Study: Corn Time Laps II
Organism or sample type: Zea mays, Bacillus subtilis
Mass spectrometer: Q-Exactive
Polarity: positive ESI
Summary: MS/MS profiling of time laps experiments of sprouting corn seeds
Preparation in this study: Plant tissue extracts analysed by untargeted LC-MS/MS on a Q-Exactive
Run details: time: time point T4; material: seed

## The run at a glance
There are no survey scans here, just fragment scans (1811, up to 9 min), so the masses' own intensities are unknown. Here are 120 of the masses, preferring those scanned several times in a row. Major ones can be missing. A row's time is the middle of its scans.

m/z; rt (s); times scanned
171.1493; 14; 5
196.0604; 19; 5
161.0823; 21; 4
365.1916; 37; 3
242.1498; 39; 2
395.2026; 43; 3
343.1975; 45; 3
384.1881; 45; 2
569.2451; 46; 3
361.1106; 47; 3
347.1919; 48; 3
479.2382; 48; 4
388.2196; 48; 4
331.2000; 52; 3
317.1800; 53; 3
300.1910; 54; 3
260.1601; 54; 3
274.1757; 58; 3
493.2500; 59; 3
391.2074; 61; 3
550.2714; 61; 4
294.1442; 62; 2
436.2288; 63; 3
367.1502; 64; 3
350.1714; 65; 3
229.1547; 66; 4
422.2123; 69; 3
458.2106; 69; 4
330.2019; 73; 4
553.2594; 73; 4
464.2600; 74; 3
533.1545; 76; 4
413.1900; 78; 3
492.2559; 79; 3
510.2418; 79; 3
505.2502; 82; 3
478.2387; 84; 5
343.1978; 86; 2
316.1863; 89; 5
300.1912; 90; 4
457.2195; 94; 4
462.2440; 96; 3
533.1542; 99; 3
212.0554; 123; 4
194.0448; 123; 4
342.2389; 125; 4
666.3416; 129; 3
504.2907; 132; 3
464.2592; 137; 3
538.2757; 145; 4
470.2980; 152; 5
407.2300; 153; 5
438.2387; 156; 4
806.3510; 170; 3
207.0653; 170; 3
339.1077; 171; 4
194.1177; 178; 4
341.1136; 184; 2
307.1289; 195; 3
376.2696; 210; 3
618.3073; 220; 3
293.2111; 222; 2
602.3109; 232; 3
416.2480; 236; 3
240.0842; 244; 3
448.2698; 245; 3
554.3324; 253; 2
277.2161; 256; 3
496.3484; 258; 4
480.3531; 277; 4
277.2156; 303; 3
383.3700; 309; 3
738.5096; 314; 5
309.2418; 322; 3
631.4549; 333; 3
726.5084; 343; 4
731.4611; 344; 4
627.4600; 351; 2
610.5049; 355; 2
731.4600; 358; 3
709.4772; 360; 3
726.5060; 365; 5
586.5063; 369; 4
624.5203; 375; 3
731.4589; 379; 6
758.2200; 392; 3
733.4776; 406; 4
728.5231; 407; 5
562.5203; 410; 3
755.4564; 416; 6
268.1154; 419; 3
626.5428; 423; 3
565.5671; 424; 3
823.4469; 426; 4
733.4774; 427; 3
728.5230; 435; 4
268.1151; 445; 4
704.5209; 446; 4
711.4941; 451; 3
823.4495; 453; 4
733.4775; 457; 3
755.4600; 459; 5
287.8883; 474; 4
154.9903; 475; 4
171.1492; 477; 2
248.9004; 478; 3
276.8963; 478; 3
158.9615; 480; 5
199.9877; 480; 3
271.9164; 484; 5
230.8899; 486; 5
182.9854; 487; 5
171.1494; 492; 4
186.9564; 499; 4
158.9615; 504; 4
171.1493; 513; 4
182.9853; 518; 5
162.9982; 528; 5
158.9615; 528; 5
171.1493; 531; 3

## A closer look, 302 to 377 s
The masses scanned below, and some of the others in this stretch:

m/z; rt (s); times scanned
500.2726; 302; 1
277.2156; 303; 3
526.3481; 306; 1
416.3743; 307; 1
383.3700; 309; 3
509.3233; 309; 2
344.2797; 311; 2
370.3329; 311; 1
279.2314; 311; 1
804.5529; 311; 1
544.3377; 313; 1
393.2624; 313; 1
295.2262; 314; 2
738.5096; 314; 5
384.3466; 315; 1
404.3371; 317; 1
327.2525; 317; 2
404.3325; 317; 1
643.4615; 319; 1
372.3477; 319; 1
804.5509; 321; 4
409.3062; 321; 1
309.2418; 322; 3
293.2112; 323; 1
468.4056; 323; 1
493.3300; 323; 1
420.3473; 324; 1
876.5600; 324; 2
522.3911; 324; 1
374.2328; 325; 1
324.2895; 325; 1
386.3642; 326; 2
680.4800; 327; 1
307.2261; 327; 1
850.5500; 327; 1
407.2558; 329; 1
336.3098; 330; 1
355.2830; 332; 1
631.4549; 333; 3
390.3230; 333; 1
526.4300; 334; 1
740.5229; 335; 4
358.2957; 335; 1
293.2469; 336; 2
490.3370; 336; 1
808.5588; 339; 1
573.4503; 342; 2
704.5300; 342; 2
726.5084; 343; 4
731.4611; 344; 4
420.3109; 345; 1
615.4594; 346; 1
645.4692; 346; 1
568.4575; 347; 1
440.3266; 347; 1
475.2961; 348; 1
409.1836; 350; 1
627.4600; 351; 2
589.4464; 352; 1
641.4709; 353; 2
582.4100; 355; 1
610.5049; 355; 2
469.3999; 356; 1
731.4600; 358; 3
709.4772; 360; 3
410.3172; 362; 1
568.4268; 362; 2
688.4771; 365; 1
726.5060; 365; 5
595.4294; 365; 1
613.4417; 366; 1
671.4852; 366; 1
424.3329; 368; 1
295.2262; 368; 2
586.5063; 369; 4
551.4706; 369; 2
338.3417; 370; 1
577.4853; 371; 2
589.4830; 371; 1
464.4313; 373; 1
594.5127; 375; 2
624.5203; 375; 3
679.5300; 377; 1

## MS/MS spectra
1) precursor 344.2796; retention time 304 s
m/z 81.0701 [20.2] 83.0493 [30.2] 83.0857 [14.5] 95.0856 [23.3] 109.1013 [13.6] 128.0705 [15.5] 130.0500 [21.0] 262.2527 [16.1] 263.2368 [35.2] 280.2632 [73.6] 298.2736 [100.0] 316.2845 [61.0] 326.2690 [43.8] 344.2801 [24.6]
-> Ion formula C19H38NO4+; adduct and structure open. Confidence 1.00.
Peaks: 344.2801 C19H38NO4+ (precursor); 326.2690 C19H36NO3+ loss of H2O; 316.2845 C18H38NO3+ loss of CO; 298.2736 C18H36NO2+ loss of CH2O2; 280.2632 C18H34NO+ loss of CH2O2 + H2O; 263.2368 C18H31O+; 262.2527 C18H32N+; 130.0500 C5H8NO3+; 128.0705 C6H10NO2+; 109.1013 C8H13+; 95.0856 C7H11+; 83.0857 C6H11+; 83.0493 C5H7O+; 81.0701 C6H9+

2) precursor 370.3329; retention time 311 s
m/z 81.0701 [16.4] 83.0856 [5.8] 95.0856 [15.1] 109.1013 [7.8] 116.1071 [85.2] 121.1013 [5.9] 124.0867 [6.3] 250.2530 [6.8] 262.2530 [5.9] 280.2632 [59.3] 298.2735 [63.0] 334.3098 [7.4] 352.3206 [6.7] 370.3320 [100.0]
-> Tentatively the lipid Cer 22:1;O2 (C22H43NO3, [M+H]+). Confidence 0.62.
Peaks: 370.3320 C22H44NO3+ (precursor); 352.3206 C22H42NO2+ loss of H2O; 334.3098 C22H40NO+ loss of 2 H2O; 298.2735 C18H36NO2+ loss of C4H8O; 280.2632 C18H34NO+ loss of C4H10O2; 250.2530 C17H32N+; 121.1013 C9H13+; 116.1071 C6H14NO+; 109.1013 C8H13+; 95.0856 C7H11+; 83.0856 C6H11+; 81.0701 C6H9+

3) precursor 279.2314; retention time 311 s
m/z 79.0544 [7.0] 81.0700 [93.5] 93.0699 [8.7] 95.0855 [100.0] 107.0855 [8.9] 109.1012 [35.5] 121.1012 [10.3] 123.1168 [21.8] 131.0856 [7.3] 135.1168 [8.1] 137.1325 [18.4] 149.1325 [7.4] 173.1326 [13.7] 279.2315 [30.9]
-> [M+H]+ of FA 18:3, C18H30O2; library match, given at the level the spectrum supports. Double-bond position and branching are not determined.
Peaks: 279.2315 C18H31O2+ (precursor); 149.1325 C11H17+; 137.1325 C10H17+; 135.1168 C10H15+; 131.0856 C10H11+; 123.1168 C9H15+; 121.1012 C9H13+; 109.1012 C8H13+; 107.0855 C8H11+; 95.0855 C7H11+; 93.0699 C7H9+; 81.0700 C6H9+; 79.0544 C6H7+

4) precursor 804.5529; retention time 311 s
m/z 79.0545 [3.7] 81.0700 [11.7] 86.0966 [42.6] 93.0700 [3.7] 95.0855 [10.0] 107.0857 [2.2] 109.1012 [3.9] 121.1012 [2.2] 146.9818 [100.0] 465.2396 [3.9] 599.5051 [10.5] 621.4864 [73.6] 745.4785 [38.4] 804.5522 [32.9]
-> Tentatively the lipid PC 36:4 (C44H80NO8P, [M+Na]+). Confidence 0.59.
Peaks: 804.5522 C44H80NNaO8P+ (precursor); 745.4785 C41H71NaO8P+ loss of C3H9N; 599.5051 C39H67O4+; 146.9818 C2H5NaO4P+; 95.0855 C7H11+; 86.0966 C5H12N+; 81.0700 C6H9+

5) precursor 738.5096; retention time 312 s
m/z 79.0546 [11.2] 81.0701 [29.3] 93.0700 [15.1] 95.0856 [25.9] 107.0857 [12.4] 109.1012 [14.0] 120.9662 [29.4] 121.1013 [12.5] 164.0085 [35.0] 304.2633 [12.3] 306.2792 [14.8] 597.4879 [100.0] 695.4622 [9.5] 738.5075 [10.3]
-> Tentatively the lipid PE 36:5 (C41H72NO8P, [M+H]+). Confidence 0.67.
Peaks: 738.5075 C41H73NO8P+ (precursor); 695.4622 C39H68O8P+ loss of C2H5N; 597.4879 C39H65O4+; 306.2792 C20H36NO+; 304.2633 C20H34NO+; 121.1013 C9H13+; 109.1012 C8H13+; 107.0857 C8H11+; 95.0856 C7H11+; 93.0700 C7H9+; 81.0701 C6H9+; 79.0546 C6H7+

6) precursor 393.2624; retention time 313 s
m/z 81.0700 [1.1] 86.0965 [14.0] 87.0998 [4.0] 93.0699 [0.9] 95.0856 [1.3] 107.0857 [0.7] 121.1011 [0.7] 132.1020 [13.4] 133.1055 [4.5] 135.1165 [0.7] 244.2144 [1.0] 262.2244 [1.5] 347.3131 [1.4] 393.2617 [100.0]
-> By mass alone: 107.0857 C8H11+, 95.0856 C7H11+, 93.0699 C7H9+, 86.0965 C5H12N+, 81.0700 C6H9+. Commonly read as 86.0965 (leucine or isoleucine immonium), though other structures fit.

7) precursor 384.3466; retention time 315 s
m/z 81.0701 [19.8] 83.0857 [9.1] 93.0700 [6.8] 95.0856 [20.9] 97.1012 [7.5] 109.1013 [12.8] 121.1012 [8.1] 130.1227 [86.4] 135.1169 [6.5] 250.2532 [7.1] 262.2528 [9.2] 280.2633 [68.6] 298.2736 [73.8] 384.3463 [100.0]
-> Tentatively the lipid Cer 23:1;O2 (C23H45NO3, [M+H]+). Confidence 0.64.
Peaks: 384.3463 C23H46NO3+ (precursor); 298.2736 C18H36NO2+ loss of C5H10O; 280.2633 C18H34NO+; 250.2532 C17H32N+; 135.1169 C10H15+; 130.1227 C7H16NO+; 121.1012 C9H13+; 109.1013 C8H13+; 97.1012 C7H13+; 95.0856 C7H11+; 93.0700 C7H9+; 83.0857 C6H11+; 81.0701 C6H9+

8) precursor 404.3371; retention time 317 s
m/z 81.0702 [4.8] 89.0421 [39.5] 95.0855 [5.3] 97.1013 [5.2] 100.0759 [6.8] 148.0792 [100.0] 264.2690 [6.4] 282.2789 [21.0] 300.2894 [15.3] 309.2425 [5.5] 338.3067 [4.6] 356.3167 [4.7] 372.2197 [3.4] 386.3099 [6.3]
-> By mass alone: 100.0759 C5H10NO+, 97.1013 C7H13+, 95.0855 C7H11+.

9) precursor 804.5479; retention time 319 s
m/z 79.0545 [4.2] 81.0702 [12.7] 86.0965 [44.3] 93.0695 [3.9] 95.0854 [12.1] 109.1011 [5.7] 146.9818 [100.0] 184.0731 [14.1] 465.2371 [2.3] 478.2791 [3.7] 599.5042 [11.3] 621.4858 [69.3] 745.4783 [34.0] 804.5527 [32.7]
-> Tentatively the lipid PC 36:4 (C44H80NO8P, [M+Na]+). Confidence 0.59.
Peaks: 804.5527 C44H80NNaO8P+ (precursor); 745.4783 C41H71NaO8P+ loss of C3H9N; 146.9818 C2H5NaO4P+; 109.1011 C8H13+; 95.0854 C7H11+; 86.0965 C5H12N+; 81.0702 C6H9+; 79.0545 C6H7+

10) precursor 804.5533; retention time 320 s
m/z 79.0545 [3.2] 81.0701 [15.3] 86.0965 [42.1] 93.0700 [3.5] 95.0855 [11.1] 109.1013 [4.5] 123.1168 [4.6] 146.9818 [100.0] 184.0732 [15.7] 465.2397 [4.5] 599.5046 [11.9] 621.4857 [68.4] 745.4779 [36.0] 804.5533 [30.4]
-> Tentatively the lipid PC 36:4 (C44H80NO8P, [M+Na]+). Confidence 0.59.
Peaks: 804.5533 C44H80NNaO8P+ (precursor); 745.4779 C41H71NaO8P+ loss of C3H9N; 146.9818 C2H5NaO4P+; 123.1168 C9H15+; 109.1013 C8H13+; 95.0855 C7H11+; 86.0965 C5H12N+; 81.0701 C6H9+

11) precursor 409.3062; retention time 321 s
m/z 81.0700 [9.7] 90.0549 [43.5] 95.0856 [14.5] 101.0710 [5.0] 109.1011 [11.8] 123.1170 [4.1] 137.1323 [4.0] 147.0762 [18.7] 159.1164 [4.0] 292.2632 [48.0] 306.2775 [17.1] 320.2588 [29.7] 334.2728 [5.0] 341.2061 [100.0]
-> Likely formula C23H40N2O4 ([M+H]+, ion C23H41N2O4+). Confidence 0.93.
Peaks: 334.2728 C21H36NO2+ loss of C2H5NO2; 320.2588 C20H34NO2+ loss of C3H7NO2; 306.2775 C20H36NO+; 292.2632 C19H34NO+; 147.0762 C5H11N2O3+; 123.1170 C9H15+; 109.1011 C8H13+; 101.0710 C4H9N2O+; 95.0856 C7H11+; 90.0549 C3H8NO2+; 81.0700 C6H9+

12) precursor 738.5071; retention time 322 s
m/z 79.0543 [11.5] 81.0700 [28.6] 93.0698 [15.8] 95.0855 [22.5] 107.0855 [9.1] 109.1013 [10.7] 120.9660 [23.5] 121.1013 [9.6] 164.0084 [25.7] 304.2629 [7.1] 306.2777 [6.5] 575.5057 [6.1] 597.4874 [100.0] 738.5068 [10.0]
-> Likely the lipid PE 34:2 (C39H74NO8P, [M+Na]+). This ion alone may not settle the call. Confidence 0.75.
Peaks: 738.5068 C39H74NNaO8P+ (precursor); 575.5057 C37H67O4+; 164.0084 C2H8NNaO4P+; 121.1013 C9H13+; 109.1013 C8H13+; 107.0855 C8H11+; 95.0855 C7H11+; 93.0698 C7H9+; 81.0700 C6H9+; 79.0543 C6H7+

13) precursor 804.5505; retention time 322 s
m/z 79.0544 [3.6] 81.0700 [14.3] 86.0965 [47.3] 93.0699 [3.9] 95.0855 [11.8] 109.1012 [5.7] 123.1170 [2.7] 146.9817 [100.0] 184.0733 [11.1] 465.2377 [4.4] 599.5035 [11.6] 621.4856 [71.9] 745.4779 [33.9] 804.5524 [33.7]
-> Tentatively the lipid PC 36:4 (C44H80NO8P, [M+Na]+). Confidence 0.60.
Peaks: 804.5524 C44H80NNaO8P+ (precursor); 745.4779 C41H71NaO8P+ loss of C3H9N; 146.9817 C2H5NaO4P+; 109.1012 C8H13+; 95.0855 C7H11+; 86.0965 C5H12N+; 81.0700 C6H9+

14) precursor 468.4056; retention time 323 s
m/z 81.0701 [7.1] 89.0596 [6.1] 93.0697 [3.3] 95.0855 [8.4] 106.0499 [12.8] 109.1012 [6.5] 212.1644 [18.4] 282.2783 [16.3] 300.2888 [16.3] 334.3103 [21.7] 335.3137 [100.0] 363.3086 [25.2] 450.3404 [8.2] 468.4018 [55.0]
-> By mass alone: 109.1012 C8H13+, 106.0499 C3H8NO3+, 95.0855 C7H11+, 89.0596 C4H9O2+, 81.0701 C6H9+.

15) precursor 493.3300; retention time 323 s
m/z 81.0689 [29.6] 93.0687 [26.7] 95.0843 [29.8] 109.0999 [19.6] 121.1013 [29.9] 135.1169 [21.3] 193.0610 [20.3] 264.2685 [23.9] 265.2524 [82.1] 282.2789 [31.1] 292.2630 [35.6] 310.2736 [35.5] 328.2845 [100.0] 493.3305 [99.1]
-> By mass alone: 135.1169 C10H15+, 121.1013 C9H13+.

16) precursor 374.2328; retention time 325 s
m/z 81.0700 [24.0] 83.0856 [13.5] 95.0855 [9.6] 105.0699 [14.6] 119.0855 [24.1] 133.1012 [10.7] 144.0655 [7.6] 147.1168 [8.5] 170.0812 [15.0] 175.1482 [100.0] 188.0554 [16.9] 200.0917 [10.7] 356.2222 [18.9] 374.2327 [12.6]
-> [M+H]+ of C22H31NO4; a weak lead is Equisetin, CC=CC1C=CC2CC(C)CCC2C1(C)C(O)=C1C(=O)C(CO)N(C)C1=O or something close to it. Confidence 0.67.
Peaks: 374.2327 C22H32NO4+ (precursor); 356.2222 C22H30NO3+ loss of H2O; 200.0917 C9H14NO4+; 175.1482 C13H19+; 170.0812 C8H12NO3+; 147.1168 C11H15+; 144.0655 C6H10NO3+; 133.1012 C10H13+; 119.0855 C9H11+; 105.0699 C8H9+; 95.0855 C7H11+; 83.0856 C6H11+; 81.0700 C6H9+
Chance of each structure for C22H31NO4 [M+H]+: Equisetin, CC=CC1C=CC2CC(C)CCC2C1(C)C(O)=C1C(=O)C(CO)N(C)C1=O 34%; Paecilosetin, CC=CC1C=CC2CC(C)CCC2C1(C)C(O)=C1C(=O)NC(C(C)O)C1=O 16%; none of these 50%

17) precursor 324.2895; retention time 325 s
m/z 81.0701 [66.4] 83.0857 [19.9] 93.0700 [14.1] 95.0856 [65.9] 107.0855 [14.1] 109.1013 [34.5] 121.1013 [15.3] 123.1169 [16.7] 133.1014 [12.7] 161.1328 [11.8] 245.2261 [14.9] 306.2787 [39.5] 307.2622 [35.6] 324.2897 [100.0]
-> Likely formula C20H37NO2 ([M+H]+, ion C20H38NO2+). Confidence 0.97.
Peaks: 324.2897 C20H38NO2+ (precursor); 307.2622 C20H35O2+ loss of NH3; 306.2787 C20H36NO+ loss of H2O; 245.2261 C18H29+; 161.1328 C12H17+; 133.1014 C10H13+; 123.1169 C9H15+; 121.1013 C9H13+; 109.1013 C8H13+; 107.0855 C8H11+; 95.0856 C7H11+; 93.0700 C7H9+; 83.0857 C6H11+; 81.0701 C6H9+

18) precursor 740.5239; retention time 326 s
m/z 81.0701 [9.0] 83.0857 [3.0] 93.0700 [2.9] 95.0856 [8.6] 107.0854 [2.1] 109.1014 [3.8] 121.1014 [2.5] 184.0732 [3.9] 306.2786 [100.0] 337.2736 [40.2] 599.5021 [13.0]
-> [M+H]+ of C41H74NO8P; a weak lead is LNAPE 18:2/N-18:2, CCCCCC=CCC=CCCCCCCCC(=O)NCCOP(=O)(O)OCC(O)COC(=O)CCCCCCCC=CCC=CCCCCC or something close to it. Confidence 0.55.
Peaks: 599.5021 C39H67O4+; 337.2736 C21H37O3+; 306.2786 C20H36NO+; 95.0856 C7H11+; 81.0701 C6H9+

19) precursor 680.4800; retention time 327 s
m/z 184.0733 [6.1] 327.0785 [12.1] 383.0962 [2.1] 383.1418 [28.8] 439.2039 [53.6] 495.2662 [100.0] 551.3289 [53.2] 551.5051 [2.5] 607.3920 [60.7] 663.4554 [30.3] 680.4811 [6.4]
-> [M+NH4]+ of C42H63O4P; best candidate, uncertain: Tris(2,4-di-tert-butylphenyl)phosphate, CC(C)(C)c1ccc(OP(=O)(Oc2ccc(C(C)(C)C)cc2C(C)(C)C)Oc2ccc(C(C)(C)C)cc2C(C)(C)C)c(C(C)(C)C)c1. Confidence 0.59.
Peaks: 680.4811 C42H67NO4P+ (precursor); 663.4554 C42H64O4P+ loss of NH3; 607.3920 C38H56O4P+ loss of C4H11N; 551.3289 C34H48O4P+; 495.2662 C30H40O4P+; 439.2039 C26H32O4P+; 383.1418 C22H24O4P+; 327.0785 C18H16O4P+; 184.0733 C5H15NO4P+
Chance of each structure for C42H63O4P [M+NH4]+: Tris(2,4-di-tert-butylphenyl)phosphate, CC(C)(C)c1ccc(OP(=O)(Oc2ccc(C(C)(C)C)cc2C(C)(C)C)Oc2ccc(C(C)(C)C)cc2C(C)(C)C)c(C(C)(C)C)c1 59%; none of these 41%

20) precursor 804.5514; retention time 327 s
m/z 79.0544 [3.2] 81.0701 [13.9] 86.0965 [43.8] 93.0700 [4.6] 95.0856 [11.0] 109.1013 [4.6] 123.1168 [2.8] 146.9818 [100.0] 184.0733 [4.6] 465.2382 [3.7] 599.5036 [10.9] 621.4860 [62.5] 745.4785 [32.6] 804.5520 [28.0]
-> Tentatively the lipid PC 36:4 (C44H80NO8P, [M+Na]+). Confidence 0.60.
Peaks: 804.5520 C44H80NNaO8P+ (precursor); 745.4785 C41H71NaO8P+ loss of C3H9N; 146.9818 C2H5NaO4P+; 109.1013 C8H13+; 95.0856 C7H11+; 93.0700 C7H9+; 86.0965 C5H12N+; 81.0701 C6H9+

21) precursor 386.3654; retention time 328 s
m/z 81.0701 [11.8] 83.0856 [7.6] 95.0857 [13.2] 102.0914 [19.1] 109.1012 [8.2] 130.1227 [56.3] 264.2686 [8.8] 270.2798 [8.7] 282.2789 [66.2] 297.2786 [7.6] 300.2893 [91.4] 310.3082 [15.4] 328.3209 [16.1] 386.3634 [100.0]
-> Likely formula C23H47NO3 ([M+H]+, ion C23H48NO3+). Confidence 0.74.
Peaks: 386.3634 C23H48NO3+ (precursor); 328.3209 C20H42NO2+ loss of C3H6O; 300.2893 C18H38NO2+ loss of C5H10O; 297.2786 C19H37O2+ loss of C4H11NO; 282.2789 C18H36NO+; 270.2798 C17H36NO+; 130.1227 C7H16NO+; 109.1012 C8H13+; 102.0914 C5H12NO+; 95.0857 C7H11+; 83.0856 C6H11+; 81.0701 C6H9+

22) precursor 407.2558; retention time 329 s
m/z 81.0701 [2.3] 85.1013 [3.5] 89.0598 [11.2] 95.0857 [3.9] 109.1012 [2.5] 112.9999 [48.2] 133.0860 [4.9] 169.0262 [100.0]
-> Likely formula C20H39O6P ([M+H]+, ion C20H40O6P+). Confidence 0.80.
Peaks: 169.0262 C4H10O5P+; 133.0860 C6H13O3+; 112.9999 CH6O4P+; 89.0598 C4H9O2+
Chance of each structure: CCCCCCCCCCCCCCCC(=O)OCC1COP(=O)(OC)O1 as [M+H]+ (in silico) 16%; CCCCCCCCCCCCCCCC(=O)OCC(O)COP(=O)(O)OC as [M+H-H2O]+ 9%; none of these 75%

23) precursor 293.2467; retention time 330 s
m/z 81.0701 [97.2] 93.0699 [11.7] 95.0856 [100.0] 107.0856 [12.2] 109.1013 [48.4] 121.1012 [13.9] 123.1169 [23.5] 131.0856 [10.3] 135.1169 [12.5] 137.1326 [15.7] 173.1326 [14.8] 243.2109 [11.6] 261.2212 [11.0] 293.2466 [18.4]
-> Tentatively the lipid FA 18:3 methyl ester (C19H32O2, [M+H]+). Confidence 0.54.
Peaks: 293.2466 C19H33O2+ (precursor); 261.2212 C18H29O+ loss of CH4O; 243.2109 C18H27+; 137.1326 C10H17+; 135.1169 C10H15+; 131.0856 C10H11+; 123.1169 C9H15+; 121.1012 C9H13+; 109.1013 C8H13+; 107.0856 C8H11+; 95.0856 C7H11+; 93.0699 C7H9+; 81.0701 C6H9+

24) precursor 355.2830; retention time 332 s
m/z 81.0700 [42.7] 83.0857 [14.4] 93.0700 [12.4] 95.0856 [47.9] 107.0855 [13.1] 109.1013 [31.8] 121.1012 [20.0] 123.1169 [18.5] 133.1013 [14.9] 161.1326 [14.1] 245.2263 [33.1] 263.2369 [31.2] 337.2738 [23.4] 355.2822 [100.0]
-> Likely formula C21H38O4 ([M+H]+, ion C21H39O4+). Confidence 0.95.
Peaks: 355.2822 C21H39O4+ (precursor); 337.2738 C21H37O3+ loss of H2O; 263.2369 C18H31O+ loss of C3H8O3; 245.2263 C18H29+; 161.1326 C12H17+; 133.1013 C10H13+; 123.1169 C9H15+; 121.1012 C9H13+; 109.1013 C8H13+; 107.0855 C8H11+; 95.0856 C7H11+; 93.0700 C7H9+; 83.0857 C6H11+; 81.0700 C6H9+

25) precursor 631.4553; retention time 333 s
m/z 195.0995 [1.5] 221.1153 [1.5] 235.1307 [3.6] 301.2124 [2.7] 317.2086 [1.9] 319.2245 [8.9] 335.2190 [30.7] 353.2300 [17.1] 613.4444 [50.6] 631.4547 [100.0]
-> Likely formula C36H64O7 ([M+Na]+, ion C36H64NaO7+). Confidence 0.89.
Peaks: 631.4547 C36H64NaO7+ (precursor); 613.4444 C36H62NaO6+ loss of H2O; 353.2300 C18H34NaO5+; 335.2190 C18H32NaO4+; 319.2245 C18H32NaO3+; 301.2124 C18H30NaO2+; 235.1307 C12H20NaO3+

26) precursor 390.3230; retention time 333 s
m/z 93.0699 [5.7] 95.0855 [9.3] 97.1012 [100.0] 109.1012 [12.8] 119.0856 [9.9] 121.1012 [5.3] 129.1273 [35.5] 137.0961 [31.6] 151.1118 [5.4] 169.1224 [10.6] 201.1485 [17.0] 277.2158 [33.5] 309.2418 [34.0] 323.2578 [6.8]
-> Tentative composition C21H44NO5+. Confidence 0.59.
Peaks: 323.2578 C20H35O3+; 309.2418 C19H33O3+; 277.2158 C18H29O2+; 201.1485 C11H21O3+; 169.1224 C10H17O2+; 151.1118 C10H15O+; 137.0961 C9H13O+; 129.1273 C8H17O+; 121.1012 C9H13+; 119.0856 C9H11+; 109.1012 C8H13+; 97.1012 C7H13+; 95.0855 C7H11+; 93.0699 C7H9+

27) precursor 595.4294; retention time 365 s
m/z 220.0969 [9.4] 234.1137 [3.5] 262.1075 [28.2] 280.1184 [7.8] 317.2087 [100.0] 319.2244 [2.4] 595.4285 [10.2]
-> Candidate ion formulas, none certain: C33H59N2O7+, score 0.21.

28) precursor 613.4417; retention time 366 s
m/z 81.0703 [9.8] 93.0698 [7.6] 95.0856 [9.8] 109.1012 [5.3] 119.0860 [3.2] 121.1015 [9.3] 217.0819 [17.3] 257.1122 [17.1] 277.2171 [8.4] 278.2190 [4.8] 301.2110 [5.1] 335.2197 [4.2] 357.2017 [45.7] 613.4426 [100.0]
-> By mass alone: 121.1015 C9H13+, 119.0860 C9H11+, 109.1012 C8H13+, 95.0856 C7H11+, 93.0698 C7H9+, 81.0703 C6H9+.

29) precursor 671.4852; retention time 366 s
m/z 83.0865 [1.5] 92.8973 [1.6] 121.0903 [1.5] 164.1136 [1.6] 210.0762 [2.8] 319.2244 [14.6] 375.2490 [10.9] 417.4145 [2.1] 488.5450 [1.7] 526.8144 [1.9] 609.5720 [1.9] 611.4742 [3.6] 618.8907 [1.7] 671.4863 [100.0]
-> Tentative composition C39H68NaO7+. Confidence 0.60.
Peaks: 671.4863 C39H68NaO7+ (precursor); 375.2490 C21H36NaO4+; 319.2244 C18H32NaO3+; 83.0865 C6H11+
Chance of each structure for C39H68O7 [M+Na]+: Uvaricin, CCCCCCCCCCC(OC(C)=O)C1CCC(C2CCC(C(O)CCCCCCCCCCCCC3=CC(C)OC3=O)O2)O1 36%; CCCCCCCCCCCCC(OC(C)=O)C1CCC(C(CCCCCCCCCCCCC2=CC(C)OC2=O)OC(C)=O)O1 7%; CCCCCCCCCCC(OC(C)=O)C1CCC(C2CCC(C(O)CCCCCCCCCCCCC3C=C(C)OC3=O)O2)O1 4%; none of these 53%

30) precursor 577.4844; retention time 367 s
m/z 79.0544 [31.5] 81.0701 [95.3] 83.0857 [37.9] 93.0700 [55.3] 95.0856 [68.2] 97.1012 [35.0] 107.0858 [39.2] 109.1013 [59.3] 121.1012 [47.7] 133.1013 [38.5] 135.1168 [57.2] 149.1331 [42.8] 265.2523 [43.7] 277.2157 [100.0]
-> Tentative composition C36H65O5+. This scan alone may not settle the call. Confidence 0.83.
Peaks: 277.2157 C18H29O2+; 265.2523 C18H33O+; 149.1331 C11H17+; 135.1168 C10H15+; 133.1013 C10H13+; 121.1012 C9H13+; 109.1013 C8H13+; 107.0858 C8H11+; 97.1012 C7H13+; 95.0856 C7H11+; 93.0700 C7H9+; 83.0857 C6H11+; 81.0701 C6H9+; 79.0544 C6H7+

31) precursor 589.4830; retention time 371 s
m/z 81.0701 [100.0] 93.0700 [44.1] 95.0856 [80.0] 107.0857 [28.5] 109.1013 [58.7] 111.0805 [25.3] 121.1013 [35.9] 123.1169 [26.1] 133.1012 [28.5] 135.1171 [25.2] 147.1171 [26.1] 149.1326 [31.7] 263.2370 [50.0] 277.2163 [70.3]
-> Candidate ion formulas, none certain: C37H65O5+, score 0.84. Assuming C37H65O5+: assigned product ions: 277.2163 C18H29O2+, 263.2370 C18H31O+, 149.1326 C11H17+, 147.1171 C11H15+, 135.1171 C10H15+, 133.1012 C10H13+, 123.1169 C9H15+, 121.1013 C9H13+, 111.0805 C7H11O+, 109.1013 C8H13+, 107.0857 C8H11+, 95.0856 C7H11+, 93.0700 C7H9+, 81.0701 C6H9+.

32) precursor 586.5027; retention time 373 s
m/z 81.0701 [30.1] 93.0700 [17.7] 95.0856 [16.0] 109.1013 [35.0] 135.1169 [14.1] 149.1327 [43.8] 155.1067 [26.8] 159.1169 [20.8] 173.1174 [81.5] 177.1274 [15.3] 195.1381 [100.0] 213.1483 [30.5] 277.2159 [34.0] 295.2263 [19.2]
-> Likely formula C34H64O6 ([M+NH4]+, ion C34H68NO6+). This scan alone may not settle the call. Confidence 0.84.
Peaks: 295.2263 C18H31O3+; 277.2159 C18H29O2+; 213.1483 C12H21O3+; 195.1381 C12H19O2+; 177.1274 C12H17O+; 173.1174 C9H17O3+; 159.1169 C12H15+; 155.1067 C9H15O2+; 149.1327 C11H17+; 135.1169 C10H15+; 109.1013 C8H13+; 95.0856 C7H11+; 93.0700 C7H9+; 81.0701 C6H9+

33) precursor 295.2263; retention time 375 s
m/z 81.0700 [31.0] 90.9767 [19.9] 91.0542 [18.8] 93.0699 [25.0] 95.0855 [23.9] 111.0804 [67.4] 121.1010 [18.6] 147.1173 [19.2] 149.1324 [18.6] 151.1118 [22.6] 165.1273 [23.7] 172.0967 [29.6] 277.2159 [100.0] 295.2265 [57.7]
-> Ion formula C18H31O3+; adduct and structure open. Confidence 1.00.
Peaks: 295.2265 C18H31O3+ (precursor); 277.2159 C18H29O2+ loss of H2O; 165.1273 C11H17O+; 151.1118 C10H15O+; 149.1324 C11H17+; 147.1173 C11H15+; 121.1010 C9H13+; 111.0804 C7H11O+; 95.0855 C7H11+; 93.0699 C7H9+; 91.0542 C7H7+; 81.0700 C6H9+

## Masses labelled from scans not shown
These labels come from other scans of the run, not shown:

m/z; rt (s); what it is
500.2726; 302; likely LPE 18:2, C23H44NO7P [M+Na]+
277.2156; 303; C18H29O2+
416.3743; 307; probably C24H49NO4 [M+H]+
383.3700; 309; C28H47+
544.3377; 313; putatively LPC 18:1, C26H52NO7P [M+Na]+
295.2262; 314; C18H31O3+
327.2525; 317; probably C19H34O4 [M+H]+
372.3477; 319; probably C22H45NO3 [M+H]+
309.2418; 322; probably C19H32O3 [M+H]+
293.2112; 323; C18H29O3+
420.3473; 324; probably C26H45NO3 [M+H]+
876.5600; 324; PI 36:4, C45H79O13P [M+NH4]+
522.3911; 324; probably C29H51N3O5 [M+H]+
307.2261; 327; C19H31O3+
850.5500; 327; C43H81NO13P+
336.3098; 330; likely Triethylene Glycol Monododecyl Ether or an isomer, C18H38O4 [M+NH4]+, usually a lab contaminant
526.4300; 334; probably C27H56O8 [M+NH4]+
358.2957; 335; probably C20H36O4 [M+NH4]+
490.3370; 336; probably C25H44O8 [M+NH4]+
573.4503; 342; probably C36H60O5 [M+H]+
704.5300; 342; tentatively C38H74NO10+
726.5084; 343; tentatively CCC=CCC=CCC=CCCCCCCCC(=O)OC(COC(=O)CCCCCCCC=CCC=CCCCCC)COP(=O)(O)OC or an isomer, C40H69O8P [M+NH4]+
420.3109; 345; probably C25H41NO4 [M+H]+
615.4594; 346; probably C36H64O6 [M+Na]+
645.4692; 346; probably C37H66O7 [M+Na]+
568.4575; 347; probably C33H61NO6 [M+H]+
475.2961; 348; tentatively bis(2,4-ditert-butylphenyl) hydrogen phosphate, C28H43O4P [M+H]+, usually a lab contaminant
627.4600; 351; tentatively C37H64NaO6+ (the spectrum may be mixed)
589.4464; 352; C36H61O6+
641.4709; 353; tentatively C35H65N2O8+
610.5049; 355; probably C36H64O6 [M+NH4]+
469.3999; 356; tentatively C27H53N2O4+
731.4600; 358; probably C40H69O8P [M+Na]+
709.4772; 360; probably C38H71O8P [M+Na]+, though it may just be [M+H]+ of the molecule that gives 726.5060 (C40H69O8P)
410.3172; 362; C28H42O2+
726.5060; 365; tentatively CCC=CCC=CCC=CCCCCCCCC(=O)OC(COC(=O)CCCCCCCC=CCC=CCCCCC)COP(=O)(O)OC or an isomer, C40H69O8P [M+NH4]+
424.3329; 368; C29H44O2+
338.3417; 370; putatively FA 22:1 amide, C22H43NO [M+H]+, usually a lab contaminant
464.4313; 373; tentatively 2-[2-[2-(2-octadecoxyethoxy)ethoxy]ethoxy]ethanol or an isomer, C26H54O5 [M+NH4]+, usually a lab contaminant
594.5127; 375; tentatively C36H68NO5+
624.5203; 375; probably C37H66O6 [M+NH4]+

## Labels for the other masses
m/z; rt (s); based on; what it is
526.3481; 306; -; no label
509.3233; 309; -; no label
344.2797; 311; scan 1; C19H38NO4+
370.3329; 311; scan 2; tentatively Cer 22:1;O2, C22H43NO3 [M+H]+
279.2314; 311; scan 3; putatively FA 18:3, C18H30O2 [M+H]+
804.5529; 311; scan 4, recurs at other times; tentatively PC 36:4, C44H80NO8P [M+Na]+ (perhaps background, or a peak's tail)
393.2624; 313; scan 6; no label
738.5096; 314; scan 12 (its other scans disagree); likely PE 34:2, C39H74NO8P [M+Na]+
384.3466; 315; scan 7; tentatively Cer 23:1;O2, C23H45NO3 [M+H]+
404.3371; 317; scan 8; no label
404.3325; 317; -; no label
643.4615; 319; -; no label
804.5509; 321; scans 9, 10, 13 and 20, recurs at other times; tentatively PC 36:4, C44H80NO8P [M+Na]+ (perhaps background, or a peak's tail)
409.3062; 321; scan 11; probably C23H40N2O4 [M+H]+
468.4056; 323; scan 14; no label
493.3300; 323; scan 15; no label
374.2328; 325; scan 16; tentatively Equisetin or an isomer, C22H31NO4 [M+H]+
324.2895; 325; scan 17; probably C20H37NO2 [M+H]+
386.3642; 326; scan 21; probably C23H47NO3 [M+H]+
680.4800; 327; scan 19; tentatively Tris(2,4-di-tert-butylphenyl)phosphate, C42H63O4P [M+NH4]+, usually a lab contaminant
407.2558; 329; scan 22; probably C20H39O6P [M+H]+
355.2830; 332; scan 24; probably C21H38O4 [M+H]+
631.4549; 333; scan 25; probably C36H64O7 [M+Na]+
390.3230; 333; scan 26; tentatively C21H44NO5+
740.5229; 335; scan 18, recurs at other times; tentatively LNAPE 18:2/N-18:2 or an isomer, C41H74NO8P [M+H]+ (perhaps background, or a peak's tail)
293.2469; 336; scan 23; tentatively FA 18:3 methyl ester, C19H32O2 [M+H]+
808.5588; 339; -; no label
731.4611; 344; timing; probably [M+Na]+ of the molecule that gives 726.5084 (C40H69O8P)
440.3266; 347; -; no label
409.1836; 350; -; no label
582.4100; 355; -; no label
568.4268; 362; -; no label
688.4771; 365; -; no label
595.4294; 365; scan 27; no label
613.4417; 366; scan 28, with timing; probably [M+2Na-H]+ of the molecule that gives 586.5063 (C34H64O6)
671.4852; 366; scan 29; tentatively C39H68NaO7+
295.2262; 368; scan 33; C18H31O3+
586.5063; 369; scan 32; probably C34H64O6 [M+NH4]+
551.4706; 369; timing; probably [M+H-H2O]+ of the molecule that gives 586.5063 (C34H64O6)
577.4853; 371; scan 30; tentatively C36H65O5+
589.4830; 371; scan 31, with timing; probably [M+H-H2O]+ of the molecule that gives 624.5203 (C37H66O6)
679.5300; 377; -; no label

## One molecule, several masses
- At 343 s, 2 masses probably come from one molecule, tentatively CCC=CCC=CCC=CCCCCCCCC(=O)OC(COC(=O)CCCCCCCC=CCC=CCCCCC)COP(=O)(O)OC or an isomer (C40H69O8P): 726.5084 [M+NH4]+ and 731.4611 [M+Na]+.
- At 369 s, 3 masses probably come from one molecule, C34H64O6: 586.5063 [M+NH4]+, 551.4706 [M+H-H2O]+ and 613.4417 [M+2Na-H]+.
- At 375 s, 2 masses probably come from one molecule, C37H66O6: 624.5203 [M+NH4]+ and 589.4830 [M+H-H2O]+.